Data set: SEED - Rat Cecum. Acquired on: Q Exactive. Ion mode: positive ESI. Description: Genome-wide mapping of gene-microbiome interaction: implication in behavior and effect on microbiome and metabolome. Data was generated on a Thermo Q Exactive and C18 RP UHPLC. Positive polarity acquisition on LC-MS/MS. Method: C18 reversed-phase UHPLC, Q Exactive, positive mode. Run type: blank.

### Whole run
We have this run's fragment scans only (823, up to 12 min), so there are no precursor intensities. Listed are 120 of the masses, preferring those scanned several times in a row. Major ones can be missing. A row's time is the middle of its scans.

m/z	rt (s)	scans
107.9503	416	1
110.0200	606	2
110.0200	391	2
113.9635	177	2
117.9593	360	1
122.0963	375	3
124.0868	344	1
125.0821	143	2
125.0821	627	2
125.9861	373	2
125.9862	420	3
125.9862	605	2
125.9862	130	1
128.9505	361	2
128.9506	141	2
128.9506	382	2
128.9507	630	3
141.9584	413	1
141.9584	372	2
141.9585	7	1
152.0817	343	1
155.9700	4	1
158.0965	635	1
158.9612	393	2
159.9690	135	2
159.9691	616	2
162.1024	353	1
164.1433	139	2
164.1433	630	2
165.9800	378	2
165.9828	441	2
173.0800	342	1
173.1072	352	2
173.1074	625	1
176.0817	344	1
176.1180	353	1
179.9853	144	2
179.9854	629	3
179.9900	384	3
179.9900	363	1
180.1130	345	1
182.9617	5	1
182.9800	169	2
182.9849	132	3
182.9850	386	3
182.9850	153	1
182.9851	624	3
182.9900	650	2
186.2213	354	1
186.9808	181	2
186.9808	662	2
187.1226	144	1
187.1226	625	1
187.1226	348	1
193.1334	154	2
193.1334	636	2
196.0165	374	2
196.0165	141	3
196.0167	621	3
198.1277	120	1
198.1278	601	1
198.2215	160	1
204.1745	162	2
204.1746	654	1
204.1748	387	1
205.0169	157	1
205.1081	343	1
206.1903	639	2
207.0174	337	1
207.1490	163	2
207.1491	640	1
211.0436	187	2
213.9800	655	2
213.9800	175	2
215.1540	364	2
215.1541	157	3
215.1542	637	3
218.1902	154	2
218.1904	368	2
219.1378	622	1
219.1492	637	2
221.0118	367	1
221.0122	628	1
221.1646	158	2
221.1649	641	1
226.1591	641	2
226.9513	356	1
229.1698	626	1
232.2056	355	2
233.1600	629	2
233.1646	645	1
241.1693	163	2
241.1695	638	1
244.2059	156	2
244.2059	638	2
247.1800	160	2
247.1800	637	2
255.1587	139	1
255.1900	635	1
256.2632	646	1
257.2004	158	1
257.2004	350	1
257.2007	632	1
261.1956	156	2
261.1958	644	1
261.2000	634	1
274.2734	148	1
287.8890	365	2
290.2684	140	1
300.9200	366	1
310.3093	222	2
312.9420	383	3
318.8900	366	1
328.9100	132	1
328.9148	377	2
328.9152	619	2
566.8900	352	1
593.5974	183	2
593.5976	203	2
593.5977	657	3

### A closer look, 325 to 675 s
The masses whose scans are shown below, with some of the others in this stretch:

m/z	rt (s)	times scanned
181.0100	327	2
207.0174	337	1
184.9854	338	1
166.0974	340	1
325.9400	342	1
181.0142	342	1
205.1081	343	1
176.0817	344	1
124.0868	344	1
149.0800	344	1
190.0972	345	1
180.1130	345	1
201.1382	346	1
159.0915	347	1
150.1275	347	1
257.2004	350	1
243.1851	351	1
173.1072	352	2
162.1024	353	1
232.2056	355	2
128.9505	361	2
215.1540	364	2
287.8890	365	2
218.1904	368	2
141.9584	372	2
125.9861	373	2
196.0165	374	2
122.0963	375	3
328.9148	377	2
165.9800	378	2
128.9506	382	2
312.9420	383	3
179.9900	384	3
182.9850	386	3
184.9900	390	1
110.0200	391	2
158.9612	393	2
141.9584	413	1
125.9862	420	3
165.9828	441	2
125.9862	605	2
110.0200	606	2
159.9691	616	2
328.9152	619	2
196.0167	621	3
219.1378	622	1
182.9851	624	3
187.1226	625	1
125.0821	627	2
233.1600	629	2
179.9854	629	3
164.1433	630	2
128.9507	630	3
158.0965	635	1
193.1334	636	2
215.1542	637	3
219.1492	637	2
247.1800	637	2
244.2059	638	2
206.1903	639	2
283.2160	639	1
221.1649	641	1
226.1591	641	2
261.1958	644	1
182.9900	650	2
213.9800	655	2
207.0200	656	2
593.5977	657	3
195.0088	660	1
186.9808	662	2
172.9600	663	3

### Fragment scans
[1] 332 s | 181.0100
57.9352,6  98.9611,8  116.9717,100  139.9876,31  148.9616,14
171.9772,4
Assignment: Reads as inorganic or metal-containing ion. Estimated probability 0.80.

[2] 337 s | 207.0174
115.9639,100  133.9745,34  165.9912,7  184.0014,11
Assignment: Reads as inorganic or metal-containing ion. A better scan would help confirm this. Estimated probability 0.78.

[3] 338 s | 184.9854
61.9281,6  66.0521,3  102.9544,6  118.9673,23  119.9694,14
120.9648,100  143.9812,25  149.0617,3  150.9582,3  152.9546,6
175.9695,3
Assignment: Reads as inorganic or metal-containing ion. Estimated probability 0.80.

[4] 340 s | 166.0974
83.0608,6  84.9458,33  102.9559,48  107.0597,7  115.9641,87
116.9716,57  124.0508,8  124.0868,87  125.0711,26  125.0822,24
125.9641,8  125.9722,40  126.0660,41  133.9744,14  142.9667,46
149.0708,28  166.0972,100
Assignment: Ion C8H12N3O+, likely [M+H]+ of C8H11N3O; structure open. Some main peaks are unassigned, so the spectrum may be mixed.

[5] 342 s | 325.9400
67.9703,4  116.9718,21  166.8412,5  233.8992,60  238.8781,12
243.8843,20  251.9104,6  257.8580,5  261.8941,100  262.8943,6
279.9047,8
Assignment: Reads as inorganic or metal-containing ion. Estimated probability 0.80.

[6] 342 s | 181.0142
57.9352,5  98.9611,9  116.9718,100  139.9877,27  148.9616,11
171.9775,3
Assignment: Reads as inorganic or metal-containing ion. Estimated probability 0.80.

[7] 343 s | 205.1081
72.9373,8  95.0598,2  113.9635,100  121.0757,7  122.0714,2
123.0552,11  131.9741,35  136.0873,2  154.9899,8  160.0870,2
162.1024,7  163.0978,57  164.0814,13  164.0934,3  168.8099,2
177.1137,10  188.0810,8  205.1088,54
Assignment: Composition C10H13N4O+; not identified further. This ion alone may not settle the call.

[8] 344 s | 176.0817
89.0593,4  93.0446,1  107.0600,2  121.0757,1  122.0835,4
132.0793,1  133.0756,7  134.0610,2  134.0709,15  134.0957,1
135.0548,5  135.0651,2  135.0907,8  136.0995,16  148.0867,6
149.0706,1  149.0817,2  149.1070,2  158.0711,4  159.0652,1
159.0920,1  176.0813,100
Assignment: Composition C9H10N3O+; not identified further. Estimated probability 0.99.
Peak assignments: 176.0813: C9H10N3O+ (precursor); 158.0711: C9H8N3+ (H2O lost); 149.0706: C8H9N2O+ (HCN lost); 148.0867: C8H10N3+ (CO lost); 135.0548: C7H7N2O+ (C2H3N lost); 134.0709: C7H8N3+ (C2H2O lost); 134.0610: C8H8NO+ (CH2N2 lost); 133.0756: C8H9N2+ (HNCO lost); 122.0835: C7H10N2+•; 121.0757: C7H9N2+ (C2HNO lost); 107.0600: C6H7N2+ (C3H3NO lost); 93.0446: C5H5N2+ (C4H5NO lost)

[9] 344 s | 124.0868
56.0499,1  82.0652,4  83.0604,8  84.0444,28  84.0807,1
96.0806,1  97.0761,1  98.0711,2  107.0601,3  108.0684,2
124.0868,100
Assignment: Ion C6H10N3+, likely [M+H]+ of C6H9N3; structure open.

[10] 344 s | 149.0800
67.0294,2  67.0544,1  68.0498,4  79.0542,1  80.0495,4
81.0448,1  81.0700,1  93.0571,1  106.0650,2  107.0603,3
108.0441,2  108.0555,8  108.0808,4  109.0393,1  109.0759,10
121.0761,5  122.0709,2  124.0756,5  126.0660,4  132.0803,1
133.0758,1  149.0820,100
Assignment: No confident match or formula.

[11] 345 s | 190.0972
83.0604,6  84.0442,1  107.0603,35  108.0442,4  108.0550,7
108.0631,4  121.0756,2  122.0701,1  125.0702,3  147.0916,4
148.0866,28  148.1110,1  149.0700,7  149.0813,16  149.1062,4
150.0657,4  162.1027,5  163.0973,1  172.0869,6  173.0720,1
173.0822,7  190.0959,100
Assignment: Ion C10H12N3O+, likely [M+H]+ of C10H11N3O; structure open. Estimated probability 0.78.
Possible structures for C10H11N3O [M+H]+ (probability): Cc1cc(C)n2c(=O)cc(C)nc2n1 (in silico) (0.10); none of these (0.90)
Peak assignments: 190.0959: C10H12N3O+ (precursor); 172.0869: C10H10N3+ (H2O lost); 162.1027: C9H12N3+ (CO lost); 150.0657: C7H8N3O+ (C3H4 lost); 149.0700: C8H9N2O+ (C2H3N lost); 148.0866: C8H10N3+ (C2H2O lost); 147.0916: C9H11N2+ (HNCO lost); 125.0702: C6H9N2O+ (C4H3N lost); 121.0756: C7H9N2+ (C3H3NO lost); 108.0550: C5H6N3+ (C5H6O lost); 108.0442: C6H6NO+ (C4H6N2 lost); 107.0603: C6H7N2+ (C4H5NO lost); 83.0604: C4H7N2+

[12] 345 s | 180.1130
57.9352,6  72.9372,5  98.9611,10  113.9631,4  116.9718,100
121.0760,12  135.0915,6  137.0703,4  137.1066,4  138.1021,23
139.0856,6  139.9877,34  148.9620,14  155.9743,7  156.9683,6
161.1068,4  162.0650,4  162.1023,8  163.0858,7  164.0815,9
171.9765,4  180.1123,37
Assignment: Tentative composition C9H14N3O+. A better scan would help confirm this. Some main peaks are unassigned, so the spectrum may be mixed.

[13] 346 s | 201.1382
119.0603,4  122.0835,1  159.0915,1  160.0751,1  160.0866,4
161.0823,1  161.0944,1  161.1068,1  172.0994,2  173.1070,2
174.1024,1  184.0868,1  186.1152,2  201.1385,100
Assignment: Tentative composition C13H17N2+. A better scan would help confirm this. Estimated probability 0.78.
Possible structures for C13H16N2 [M+H]+ (probability): 3,3-dimethyl-2,4-dihydro-1H-pyrido[1,2-a]benzimidazole, CC1(C)CCn2c(nc3ccccc32)C1 (0.10); 2-cyclohexyl-1H-benzimidazole, c1ccc2[nH]c(C3CCCCC3)nc2c1 (0.03); 1,3,3-trimethyl-1,2-dihydropyrrolo[1,2-a]benzimidazole, CC1CC(C)(C)c2nc3ccccc3n21 (0.03); none of these (0.84)
Peak assignments: 201.1385: C13H17N2+ (precursor); 186.1152: C12H14N2+•; 173.1070: C11H13N2+ (C2H4 lost); 172.0994: C11H12N2+•; 161.1068: C10H13N2+ (C3H4 lost); 159.0915: C10H11N2+ (C3H6 lost); 122.0835: C7H10N2+•; 119.0603: C7H7N2+ (C6H10 lost)

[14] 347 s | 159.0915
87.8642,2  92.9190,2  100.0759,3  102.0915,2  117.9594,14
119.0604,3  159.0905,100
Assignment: Tentative composition C10H11N2+. This ion alone may not settle the call.

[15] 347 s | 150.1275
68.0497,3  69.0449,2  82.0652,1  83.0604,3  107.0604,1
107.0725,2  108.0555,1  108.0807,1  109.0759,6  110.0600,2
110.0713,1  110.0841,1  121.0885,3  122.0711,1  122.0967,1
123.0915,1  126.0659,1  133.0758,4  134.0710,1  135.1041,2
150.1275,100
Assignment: Composition C10H16N+; not identified further.

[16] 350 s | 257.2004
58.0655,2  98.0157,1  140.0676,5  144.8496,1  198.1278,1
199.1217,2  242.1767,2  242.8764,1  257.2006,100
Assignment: Precursor loses C3H9N to 198.1278.

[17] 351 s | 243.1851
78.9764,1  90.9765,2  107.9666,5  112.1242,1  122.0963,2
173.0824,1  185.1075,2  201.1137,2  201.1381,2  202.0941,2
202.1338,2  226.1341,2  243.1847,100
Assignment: Precursor loses C3H6 to 201.1381.

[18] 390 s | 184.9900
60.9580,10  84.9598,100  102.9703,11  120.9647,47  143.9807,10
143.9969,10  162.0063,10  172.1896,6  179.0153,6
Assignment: Reads as inorganic or metal-containing ion. Estimated probability 0.80.

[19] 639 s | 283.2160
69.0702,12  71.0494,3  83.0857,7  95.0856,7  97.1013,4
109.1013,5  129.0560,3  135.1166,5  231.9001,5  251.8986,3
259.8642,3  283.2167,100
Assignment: Tentative composition C19H27N2+. Estimated probability 0.67.
Peak assignments: 283.2167: C19H27N2+ (precursor); 135.1166: C10H15+; 109.1013: C8H13+; 97.1013: C7H13+; 95.0856: C7H11+; 83.0857: C6H11+; 69.0702: C5H9+

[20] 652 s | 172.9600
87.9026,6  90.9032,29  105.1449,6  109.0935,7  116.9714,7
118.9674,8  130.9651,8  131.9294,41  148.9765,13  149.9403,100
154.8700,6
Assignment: Reads as inorganic or metal-containing ion. Estimated probability 0.80.

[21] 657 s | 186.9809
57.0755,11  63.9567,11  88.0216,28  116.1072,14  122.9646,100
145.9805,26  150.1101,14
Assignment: Reads as inorganic or metal-containing ion. A better scan would help confirm this. Estimated probability 0.78.

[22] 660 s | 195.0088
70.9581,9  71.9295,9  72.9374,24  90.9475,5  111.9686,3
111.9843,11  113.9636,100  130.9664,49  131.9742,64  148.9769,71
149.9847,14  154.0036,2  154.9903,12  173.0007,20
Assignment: Reads as inorganic or metal-containing ion. Estimated probability 0.80.

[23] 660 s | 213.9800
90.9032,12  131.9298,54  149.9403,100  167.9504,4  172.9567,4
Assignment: Reads as inorganic or metal-containing ion. Estimated probability 0.80.

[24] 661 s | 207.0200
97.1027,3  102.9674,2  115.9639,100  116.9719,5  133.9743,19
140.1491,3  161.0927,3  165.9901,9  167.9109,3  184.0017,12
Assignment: Reads as inorganic or metal-containing ion. A better scan would help confirm this. Estimated probability 0.78.

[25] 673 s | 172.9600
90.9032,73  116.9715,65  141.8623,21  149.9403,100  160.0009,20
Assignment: Reads as inorganic or metal-containing ion. Estimated probability 0.80.

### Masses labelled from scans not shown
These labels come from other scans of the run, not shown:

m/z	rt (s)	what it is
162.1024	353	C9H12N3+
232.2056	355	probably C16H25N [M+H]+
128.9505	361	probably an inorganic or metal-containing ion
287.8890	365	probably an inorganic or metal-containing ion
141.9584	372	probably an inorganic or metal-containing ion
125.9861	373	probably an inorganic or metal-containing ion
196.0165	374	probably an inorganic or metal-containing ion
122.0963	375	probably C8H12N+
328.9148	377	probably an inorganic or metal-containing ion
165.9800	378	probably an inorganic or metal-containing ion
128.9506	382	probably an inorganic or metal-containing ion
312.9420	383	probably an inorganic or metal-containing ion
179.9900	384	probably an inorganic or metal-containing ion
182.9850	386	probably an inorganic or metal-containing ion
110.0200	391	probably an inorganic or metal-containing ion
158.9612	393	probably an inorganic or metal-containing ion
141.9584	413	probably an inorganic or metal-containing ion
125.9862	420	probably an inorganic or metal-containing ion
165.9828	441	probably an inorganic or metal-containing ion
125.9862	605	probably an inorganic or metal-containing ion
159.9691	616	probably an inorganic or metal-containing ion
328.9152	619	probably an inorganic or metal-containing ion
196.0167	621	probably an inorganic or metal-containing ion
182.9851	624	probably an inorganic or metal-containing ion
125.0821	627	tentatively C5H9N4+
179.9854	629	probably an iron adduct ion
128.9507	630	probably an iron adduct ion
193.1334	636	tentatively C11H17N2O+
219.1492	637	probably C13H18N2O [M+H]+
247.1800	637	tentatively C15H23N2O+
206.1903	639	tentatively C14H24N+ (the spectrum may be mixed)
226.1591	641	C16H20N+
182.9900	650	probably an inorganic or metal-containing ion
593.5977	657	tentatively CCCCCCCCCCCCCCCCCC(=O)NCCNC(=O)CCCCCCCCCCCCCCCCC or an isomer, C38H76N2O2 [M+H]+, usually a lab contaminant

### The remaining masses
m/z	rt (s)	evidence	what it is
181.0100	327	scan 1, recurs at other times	probably an inorganic or metal-containing ion (perhaps background, or a peak's tail)
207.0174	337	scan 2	probably an inorganic or metal-containing ion
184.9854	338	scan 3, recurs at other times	probably an inorganic or metal-containing ion (perhaps background, or a peak's tail)
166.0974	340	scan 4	probably C8H11N3O [M+H]+ (the spectrum may be mixed)
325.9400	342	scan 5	probably an inorganic or metal-containing ion
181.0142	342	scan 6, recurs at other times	probably an inorganic or metal-containing ion (perhaps background, or a peak's tail)
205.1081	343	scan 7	probably C10H13N4O+
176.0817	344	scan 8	C9H10N3O+
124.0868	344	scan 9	probably C6H9N3 [M+H]+
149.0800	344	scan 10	no label
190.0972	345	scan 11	probably C10H11N3O [M+H]+
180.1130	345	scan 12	tentatively C9H14N3O+ (the spectrum may be mixed)
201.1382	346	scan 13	tentatively C13H17N2+
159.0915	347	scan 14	tentatively C10H11N2+
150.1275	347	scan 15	probably C10H16N+
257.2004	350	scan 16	no label
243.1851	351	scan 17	no label
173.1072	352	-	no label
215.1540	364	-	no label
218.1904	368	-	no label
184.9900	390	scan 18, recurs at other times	probably an inorganic or metal-containing ion (perhaps background, or a peak's tail)
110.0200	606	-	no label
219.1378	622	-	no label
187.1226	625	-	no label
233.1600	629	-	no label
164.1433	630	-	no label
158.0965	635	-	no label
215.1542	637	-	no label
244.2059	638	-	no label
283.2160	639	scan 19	tentatively C19H27N2+
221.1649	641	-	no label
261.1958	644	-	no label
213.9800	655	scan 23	probably an inorganic or metal-containing ion
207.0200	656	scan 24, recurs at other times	probably an inorganic or metal-containing ion (perhaps background, or a peak's tail)
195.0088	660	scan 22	probably an inorganic or metal-containing ion
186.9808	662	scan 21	probably an inorganic or metal-containing ion
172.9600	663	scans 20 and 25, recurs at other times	probably an inorganic or metal-containing ion (perhaps background, or a peak's tail)